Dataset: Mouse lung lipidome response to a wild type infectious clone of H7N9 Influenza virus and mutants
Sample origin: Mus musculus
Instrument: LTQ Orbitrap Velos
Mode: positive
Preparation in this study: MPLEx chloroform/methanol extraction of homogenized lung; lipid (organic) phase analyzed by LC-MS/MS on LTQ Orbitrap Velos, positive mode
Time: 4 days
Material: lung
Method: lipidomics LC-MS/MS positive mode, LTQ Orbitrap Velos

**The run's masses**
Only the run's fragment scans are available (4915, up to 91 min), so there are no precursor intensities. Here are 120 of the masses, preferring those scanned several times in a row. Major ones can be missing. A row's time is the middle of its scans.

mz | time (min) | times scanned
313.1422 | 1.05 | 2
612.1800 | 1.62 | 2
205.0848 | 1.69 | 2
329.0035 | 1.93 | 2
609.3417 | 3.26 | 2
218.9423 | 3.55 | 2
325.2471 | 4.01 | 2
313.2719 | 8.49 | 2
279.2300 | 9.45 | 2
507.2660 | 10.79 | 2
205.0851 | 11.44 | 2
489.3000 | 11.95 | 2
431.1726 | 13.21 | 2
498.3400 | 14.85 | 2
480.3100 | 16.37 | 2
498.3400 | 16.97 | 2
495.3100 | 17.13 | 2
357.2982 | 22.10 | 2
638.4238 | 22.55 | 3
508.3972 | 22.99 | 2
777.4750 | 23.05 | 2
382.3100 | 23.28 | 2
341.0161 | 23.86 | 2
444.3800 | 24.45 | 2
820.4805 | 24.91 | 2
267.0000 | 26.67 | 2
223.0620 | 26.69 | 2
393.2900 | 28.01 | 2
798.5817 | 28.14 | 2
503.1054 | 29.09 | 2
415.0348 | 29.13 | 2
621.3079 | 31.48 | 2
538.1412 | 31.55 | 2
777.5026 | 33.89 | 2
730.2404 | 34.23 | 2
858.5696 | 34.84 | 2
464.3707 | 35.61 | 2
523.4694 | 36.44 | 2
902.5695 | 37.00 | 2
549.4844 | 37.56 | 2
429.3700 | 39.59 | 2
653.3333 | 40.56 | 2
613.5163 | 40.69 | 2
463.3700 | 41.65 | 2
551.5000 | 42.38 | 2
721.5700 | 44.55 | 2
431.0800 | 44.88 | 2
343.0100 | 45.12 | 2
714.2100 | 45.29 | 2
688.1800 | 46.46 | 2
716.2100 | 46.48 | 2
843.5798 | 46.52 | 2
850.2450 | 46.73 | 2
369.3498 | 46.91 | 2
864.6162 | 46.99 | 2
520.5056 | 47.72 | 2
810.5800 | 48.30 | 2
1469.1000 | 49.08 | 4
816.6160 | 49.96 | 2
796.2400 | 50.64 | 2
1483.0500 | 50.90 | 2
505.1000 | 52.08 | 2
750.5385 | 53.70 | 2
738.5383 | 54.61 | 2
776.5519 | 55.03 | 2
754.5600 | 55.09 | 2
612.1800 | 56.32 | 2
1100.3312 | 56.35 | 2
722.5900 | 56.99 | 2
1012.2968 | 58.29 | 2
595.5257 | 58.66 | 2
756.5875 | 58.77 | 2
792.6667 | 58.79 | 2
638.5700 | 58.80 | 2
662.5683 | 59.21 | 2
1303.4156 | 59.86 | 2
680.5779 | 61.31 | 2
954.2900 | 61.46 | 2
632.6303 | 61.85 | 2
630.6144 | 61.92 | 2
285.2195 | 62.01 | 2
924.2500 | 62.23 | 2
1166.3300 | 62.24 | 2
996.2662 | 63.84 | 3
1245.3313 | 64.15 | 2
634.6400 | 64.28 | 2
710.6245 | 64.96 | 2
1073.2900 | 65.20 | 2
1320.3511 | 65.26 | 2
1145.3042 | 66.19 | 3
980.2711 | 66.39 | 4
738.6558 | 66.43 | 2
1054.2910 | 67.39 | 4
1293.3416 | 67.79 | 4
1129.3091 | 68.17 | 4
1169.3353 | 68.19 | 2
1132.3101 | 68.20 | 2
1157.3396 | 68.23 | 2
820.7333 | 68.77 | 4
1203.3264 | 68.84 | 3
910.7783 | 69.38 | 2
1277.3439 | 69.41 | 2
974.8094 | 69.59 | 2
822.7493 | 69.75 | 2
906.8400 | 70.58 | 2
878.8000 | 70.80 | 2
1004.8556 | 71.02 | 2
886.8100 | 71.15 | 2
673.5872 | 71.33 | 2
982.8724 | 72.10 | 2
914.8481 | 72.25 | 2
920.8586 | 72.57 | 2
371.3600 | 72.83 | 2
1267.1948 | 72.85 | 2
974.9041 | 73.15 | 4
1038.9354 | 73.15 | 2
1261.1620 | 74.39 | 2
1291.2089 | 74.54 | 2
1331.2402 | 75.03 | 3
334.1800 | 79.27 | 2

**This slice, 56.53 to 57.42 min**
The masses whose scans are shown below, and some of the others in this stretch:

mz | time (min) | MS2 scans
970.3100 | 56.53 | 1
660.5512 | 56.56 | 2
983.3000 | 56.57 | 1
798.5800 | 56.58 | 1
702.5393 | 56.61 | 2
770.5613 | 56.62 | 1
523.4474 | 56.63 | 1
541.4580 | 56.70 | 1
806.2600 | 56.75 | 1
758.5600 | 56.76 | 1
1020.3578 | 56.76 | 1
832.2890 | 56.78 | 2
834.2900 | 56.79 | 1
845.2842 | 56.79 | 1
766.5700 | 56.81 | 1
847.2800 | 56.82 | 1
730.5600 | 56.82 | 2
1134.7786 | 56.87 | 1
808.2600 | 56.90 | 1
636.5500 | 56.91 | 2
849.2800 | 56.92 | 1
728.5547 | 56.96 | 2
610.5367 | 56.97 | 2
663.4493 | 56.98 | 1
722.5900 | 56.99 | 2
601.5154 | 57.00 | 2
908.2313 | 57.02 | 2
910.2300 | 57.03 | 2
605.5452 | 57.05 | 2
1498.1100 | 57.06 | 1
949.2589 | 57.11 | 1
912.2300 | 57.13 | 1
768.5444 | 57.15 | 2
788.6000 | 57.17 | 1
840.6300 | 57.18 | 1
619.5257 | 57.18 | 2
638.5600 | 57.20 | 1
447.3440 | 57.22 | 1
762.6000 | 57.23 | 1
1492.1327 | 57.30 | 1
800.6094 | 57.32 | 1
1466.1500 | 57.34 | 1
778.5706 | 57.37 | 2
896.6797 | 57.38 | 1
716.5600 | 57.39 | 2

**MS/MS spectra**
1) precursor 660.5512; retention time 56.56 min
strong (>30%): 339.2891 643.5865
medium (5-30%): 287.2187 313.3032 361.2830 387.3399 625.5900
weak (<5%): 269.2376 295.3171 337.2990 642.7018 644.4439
Best ion formula, uncertain: C41H74NO5+. Much of the strong signal is not assigned to this ion.

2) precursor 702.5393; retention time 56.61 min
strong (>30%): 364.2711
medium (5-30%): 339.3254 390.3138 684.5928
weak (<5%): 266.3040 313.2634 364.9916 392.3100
Best ion formula, uncertain: C39H77NO7P+. (p = 0.83). Likely class: Glycerophospholipids.
Peaks: m/z 339.3254 C22H43O2+

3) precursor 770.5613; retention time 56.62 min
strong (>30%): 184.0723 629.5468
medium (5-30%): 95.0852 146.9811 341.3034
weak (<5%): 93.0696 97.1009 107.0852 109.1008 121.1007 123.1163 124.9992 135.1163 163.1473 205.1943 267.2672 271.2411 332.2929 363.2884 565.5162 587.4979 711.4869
Mass differences fit C2H8NO4P to 629.5468. Fragments with one fitting formula: 95.0852 C7H11+.

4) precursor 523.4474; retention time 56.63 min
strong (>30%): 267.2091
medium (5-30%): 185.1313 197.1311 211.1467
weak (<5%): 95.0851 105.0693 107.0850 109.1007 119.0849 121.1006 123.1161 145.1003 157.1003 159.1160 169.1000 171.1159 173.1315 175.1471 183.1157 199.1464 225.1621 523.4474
Composition C36H59O2+; not identified further. (p = 0.96).
Peaks: m/z 523.4474 precursor; m/z 267.2091 C20H27+; m/z 211.1467 C16H19+; m/z 197.1311 C15H17+; m/z 185.1313 C14H17+; m/z 183.1157 C14H15+; m/z 171.1159 C13H15+; m/z 123.1161 C9H15+

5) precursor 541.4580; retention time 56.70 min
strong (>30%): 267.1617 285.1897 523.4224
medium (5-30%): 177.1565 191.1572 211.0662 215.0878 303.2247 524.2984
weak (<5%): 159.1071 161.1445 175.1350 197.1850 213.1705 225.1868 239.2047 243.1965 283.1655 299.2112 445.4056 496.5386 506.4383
Composition C36H61O3+; not identified further. A better scan would help confirm this. Much of the strong signal is not assigned to this ion.

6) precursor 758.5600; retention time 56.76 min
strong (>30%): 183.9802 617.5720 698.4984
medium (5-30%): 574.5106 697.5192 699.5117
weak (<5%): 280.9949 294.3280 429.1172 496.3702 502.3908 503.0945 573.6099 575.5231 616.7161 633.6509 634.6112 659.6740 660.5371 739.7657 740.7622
Best ion formula, uncertain: C40H82NNaO8P+. Another ion of the same compound would help confirm this.

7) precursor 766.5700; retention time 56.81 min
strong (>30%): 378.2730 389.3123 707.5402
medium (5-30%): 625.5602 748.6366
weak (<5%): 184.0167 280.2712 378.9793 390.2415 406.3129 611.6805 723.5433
Composition C44H81NO7P+; not identified further.

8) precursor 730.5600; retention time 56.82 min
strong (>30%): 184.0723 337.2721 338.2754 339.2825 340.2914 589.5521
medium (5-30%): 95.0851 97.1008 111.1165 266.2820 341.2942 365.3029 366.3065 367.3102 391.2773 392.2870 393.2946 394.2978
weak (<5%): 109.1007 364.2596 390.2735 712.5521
Fragments with one fitting formula: 111.1165 C8H15+, 97.1008 C7H13+, 95.0851 C7H11+.

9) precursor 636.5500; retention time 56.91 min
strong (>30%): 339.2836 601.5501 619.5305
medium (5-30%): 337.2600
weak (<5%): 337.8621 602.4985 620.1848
Composition C39H74NO5+; not identified further. A better scan would help confirm this. Much of the strong signal is not assigned to this ion.

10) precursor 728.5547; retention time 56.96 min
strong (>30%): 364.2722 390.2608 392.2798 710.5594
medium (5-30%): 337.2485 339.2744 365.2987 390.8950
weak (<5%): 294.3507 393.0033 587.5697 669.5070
Composition C41H79NO7P+; not identified further. (p = 0.90). Likely class: Glycerophospholipids. A better scan would help confirm this.
Peaks: m/z 392.2798 C23H38NO4+; m/z 390.2608 C23H36NO4+; m/z 337.2485 C17H38O4P+

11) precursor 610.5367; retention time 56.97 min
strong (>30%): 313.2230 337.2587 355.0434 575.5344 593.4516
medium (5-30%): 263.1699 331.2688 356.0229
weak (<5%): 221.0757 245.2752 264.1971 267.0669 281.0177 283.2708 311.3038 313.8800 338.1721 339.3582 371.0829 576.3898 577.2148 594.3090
Composition C37H72NO5+; not identified further. A better scan would help confirm this. Much of the strong signal is not assigned to this ion.

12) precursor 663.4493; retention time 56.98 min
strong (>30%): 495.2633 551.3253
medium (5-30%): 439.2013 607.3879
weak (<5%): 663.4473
Likely Tris(2,4-di-tert-butylphenyl)phosphate, CC(C)(C)c1ccc(OP(=O)(Oc2ccc(C(C)(C)C)cc2C(C)(C)C)Oc2ccc(C(C)(C)C)cc2C(C)(C)C)c(C(C)(C)C)c1 (C42H63O4P, [M+H]+). (p = 0.80). Likely class: Organic phosphoric acids and derivatives.
Peaks: m/z 663.4473 precursor; m/z 607.3879 C38H56O4P+; m/z 551.3253 C34H48O4P+; m/z 495.2633 C30H40O4P+; m/z 439.2013 C26H32O4P+
Possible structures for C42H63O4P [M+H]+ (probability): Tris(2,4-di-tert-butylphenyl)phosphate, CC(C)(C)c1ccc(OP(=O)(Oc2ccc(C(C)(C)C)cc2C(C)(C)C)Oc2ccc(C(C)(C)C)cc2C(C)(C)C)c(C(C)(C)C)c1 80%; tris(3,5-ditert-butylphenyl) phosphate, CC(C)(C)c1cc(OP(=O)(Oc2cc(C(C)(C)C)cc(C(C)(C)C)c2)Oc2cc(C(C)(C)C)cc(C(C)(C)C)c2)cc(C(C)(C)C)c1 4%; something else 16%

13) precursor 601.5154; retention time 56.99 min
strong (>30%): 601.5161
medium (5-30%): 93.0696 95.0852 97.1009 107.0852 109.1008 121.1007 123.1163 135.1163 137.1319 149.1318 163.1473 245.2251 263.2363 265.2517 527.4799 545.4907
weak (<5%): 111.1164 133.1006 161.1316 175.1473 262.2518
C39H69O4+; most likely C39H70O5 as [M+H-H2O]+. No structure assigned. (p = 0.85).
Peaks: m/z 601.5161 precursor; m/z 545.4907 C36H65O3+; m/z 527.4799 C36H63O2+; m/z 265.2517 C18H33O+; m/z 263.2363 C18H31O+; m/z 245.2251 C18H29+; m/z 175.1473 C13H19+; m/z 163.1473 C12H19+; m/z 161.1316 C12H17+; m/z 149.1318 C11H17+; m/z 137.1319 C10H17+; m/z 135.1163 C10H15+; m/z 133.1006 C10H13+; m/z 123.1163 C9H15+; m/z 121.1007 C9H13+; m/z 111.1164 C8H15+; m/z 109.1008 C8H13+; m/z 107.0852 C8H11+; m/z 97.1009 C7H13+; m/z 95.0852 C7H11+; m/z 93.0696 C7H9+

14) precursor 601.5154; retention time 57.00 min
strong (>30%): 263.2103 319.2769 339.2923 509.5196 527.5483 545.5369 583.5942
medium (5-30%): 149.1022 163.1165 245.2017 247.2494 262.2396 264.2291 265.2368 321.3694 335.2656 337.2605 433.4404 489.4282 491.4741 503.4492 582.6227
Best ion formula, uncertain: C39H69O4+. Much of the strong signal is not assigned to this ion.

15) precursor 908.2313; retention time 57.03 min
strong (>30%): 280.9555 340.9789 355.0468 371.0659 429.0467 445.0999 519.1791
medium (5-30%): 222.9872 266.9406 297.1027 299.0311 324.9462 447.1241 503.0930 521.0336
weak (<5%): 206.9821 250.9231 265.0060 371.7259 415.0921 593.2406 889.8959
Reads as siloxane background ion. A better scan would help confirm this. (p = 0.93)

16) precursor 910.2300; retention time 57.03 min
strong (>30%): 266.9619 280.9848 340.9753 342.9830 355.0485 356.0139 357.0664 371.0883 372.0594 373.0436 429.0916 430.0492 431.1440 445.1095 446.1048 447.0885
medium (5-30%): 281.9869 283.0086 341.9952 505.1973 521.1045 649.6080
Reads as siloxane background ion. A better scan would help confirm this. (p = 0.93)

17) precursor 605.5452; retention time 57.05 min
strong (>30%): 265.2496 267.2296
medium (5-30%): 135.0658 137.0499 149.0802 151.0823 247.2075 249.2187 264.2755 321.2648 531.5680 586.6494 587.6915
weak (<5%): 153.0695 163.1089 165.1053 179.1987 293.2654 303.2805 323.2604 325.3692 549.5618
Best ion formula, uncertain: C39H73O4+. A better scan would help confirm this.

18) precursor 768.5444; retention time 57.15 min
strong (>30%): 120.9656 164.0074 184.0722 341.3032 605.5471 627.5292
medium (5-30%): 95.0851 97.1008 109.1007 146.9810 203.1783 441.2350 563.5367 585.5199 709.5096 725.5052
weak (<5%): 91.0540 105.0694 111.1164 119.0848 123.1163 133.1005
Best ion formula, uncertain: C41H80NNaO8P+. A better scan would help confirm this. (p = 0.62).
Peaks: m/z 725.5052 C39H75NaO8P+; m/z 709.5096 C39H75NaO7P+; m/z 627.5292 C39H72NaO4+; m/z 441.2350 C21H39NaO6P+; m/z 341.3032 C21H41O3+; m/z 203.1783 C15H23+; m/z 164.0074 C2H8NNaO4P+; m/z 146.9810 C2H5NaO4P+; m/z 133.1005 C10H13+; m/z 123.1163 C9H15+; m/z 119.0848 C9H11+; m/z 109.1007 C8H13+; m/z 97.1008 C7H13+; m/z 95.0851 C7H11+

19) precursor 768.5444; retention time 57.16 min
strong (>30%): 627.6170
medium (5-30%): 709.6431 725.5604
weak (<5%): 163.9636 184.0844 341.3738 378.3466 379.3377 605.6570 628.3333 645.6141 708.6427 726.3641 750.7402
Best ion formula, uncertain: C41H80NNaO8P+. A better scan would help confirm this. Much of the strong signal is not assigned to this ion.

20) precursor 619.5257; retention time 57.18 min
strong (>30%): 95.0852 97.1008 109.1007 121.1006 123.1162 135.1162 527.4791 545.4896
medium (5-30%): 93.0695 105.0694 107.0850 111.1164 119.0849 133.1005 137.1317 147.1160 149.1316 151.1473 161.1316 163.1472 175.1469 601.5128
Best ion formula, uncertain: C39H71O5+.
Peaks: m/z 545.4896 C36H65O3+; m/z 527.4791 C36H63O2+; m/z 175.1469 C13H19+; m/z 163.1472 C12H19+; m/z 161.1316 C12H17+; m/z 151.1473 C11H19+; m/z 149.1316 C11H17+; m/z 147.1160 C11H15+; m/z 137.1317 C10H17+; m/z 135.1162 C10H15+; m/z 133.1005 C10H13+; m/z 123.1162 C9H15+; m/z 121.1006 C9H13+; m/z 119.0849 C9H11+; m/z 111.1164 C8H15+; m/z 109.1007 C8H13+; m/z 107.0850 C8H11+; m/z 105.0694 C8H9+; m/z 97.1008 C7H13+; m/z 95.0852 C7H11+; m/z 93.0695 C7H9+

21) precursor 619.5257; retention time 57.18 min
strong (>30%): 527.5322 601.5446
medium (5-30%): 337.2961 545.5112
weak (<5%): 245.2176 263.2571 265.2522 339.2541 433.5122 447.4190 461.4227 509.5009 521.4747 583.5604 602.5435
Reads as inorganic or metal-containing ion. (p = 0.80)

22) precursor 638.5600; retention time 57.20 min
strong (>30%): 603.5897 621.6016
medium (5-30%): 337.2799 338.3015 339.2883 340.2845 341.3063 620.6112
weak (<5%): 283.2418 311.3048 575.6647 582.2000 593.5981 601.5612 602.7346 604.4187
Reads as inorganic or metal-containing ion. A better scan would help confirm this. (p = 0.73)

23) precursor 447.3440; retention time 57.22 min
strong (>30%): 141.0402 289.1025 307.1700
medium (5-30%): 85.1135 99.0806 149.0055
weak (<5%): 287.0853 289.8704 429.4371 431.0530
Best ion formula, uncertain: C28H47O4+. A better scan would help confirm this. Much of the strong signal is not assigned to this ion.

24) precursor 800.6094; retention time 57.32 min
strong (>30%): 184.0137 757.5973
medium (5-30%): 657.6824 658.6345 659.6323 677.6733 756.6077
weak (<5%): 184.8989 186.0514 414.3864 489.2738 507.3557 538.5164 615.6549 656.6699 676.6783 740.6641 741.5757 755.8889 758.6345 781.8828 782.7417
Best ion formula, uncertain: C45H87NO8P+. A better scan would help confirm this.

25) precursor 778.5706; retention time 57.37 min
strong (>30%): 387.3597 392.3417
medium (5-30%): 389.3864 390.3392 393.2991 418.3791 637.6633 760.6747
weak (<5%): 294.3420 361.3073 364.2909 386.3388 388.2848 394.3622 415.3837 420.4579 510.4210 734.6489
Composition C45H81NO7P+; not identified further. A better scan would help confirm this. (p = 0.98).
Peaks: m/z 393.2991 C24H41O4+; m/z 387.3597 C27H47O+

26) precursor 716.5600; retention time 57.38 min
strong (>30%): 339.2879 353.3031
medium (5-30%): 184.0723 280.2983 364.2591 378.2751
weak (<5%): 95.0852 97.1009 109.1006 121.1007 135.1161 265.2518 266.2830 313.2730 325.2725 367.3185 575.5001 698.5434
Tentative formulas, best first: C40H78NO9+, score 0.36.

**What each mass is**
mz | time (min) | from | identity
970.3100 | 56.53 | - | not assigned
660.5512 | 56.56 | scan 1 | tentatively C41H74NO5+ (the spectrum may be mixed)
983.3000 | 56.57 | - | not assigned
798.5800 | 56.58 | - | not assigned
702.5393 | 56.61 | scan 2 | tentatively C39H77NO7P+
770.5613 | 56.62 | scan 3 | not assigned
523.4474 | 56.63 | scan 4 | C36H59O2+
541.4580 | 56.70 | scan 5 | probably C36H61O3+ (the spectrum may be mixed)
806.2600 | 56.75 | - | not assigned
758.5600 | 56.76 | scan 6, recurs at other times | tentatively C40H82NNaO8P+ (perhaps background, or a peak's tail)
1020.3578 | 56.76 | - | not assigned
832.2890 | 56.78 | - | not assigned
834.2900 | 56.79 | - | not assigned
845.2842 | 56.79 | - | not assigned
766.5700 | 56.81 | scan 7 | probably C44H81NO7P+
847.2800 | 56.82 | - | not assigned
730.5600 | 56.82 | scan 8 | not assigned
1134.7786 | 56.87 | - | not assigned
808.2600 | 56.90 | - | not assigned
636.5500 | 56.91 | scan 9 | probably C39H74NO5+ (the spectrum may be mixed)
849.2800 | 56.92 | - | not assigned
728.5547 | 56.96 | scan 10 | probably C41H79NO7P+
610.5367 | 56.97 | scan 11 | probably C37H72NO5+ (the spectrum may be mixed)
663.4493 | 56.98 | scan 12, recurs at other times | likely Tris(2,4-di-tert-butylphenyl)phosphate, C42H63O4P [M+H]+, usually a lab contaminant (perhaps background, or a peak's tail)
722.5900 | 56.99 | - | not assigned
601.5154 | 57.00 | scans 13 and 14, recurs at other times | probably C39H70O5 [M+H-H2O]+ (perhaps background, or a peak's tail)
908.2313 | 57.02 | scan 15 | probably a siloxane background ion
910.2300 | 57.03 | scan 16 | probably a siloxane background ion
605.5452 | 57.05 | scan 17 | tentatively C39H73O4+
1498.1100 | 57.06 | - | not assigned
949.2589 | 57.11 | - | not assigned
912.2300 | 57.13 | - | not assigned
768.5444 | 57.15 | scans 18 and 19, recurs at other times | tentatively C41H80NNaO8P+ (perhaps background, or a peak's tail)
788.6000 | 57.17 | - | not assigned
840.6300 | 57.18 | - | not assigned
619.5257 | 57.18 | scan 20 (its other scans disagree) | tentatively C39H71O5+
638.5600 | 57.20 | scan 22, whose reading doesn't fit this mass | not assigned
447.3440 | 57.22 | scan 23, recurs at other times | tentatively C28H47O4+ (the spectrum may be mixed) (perhaps background, or a peak's tail)
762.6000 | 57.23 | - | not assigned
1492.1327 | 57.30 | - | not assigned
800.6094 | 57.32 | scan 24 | tentatively C45H87NO8P+
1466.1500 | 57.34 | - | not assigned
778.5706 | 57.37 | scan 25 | probably C45H81NO7P+
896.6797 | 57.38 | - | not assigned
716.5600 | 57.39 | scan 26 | not assigned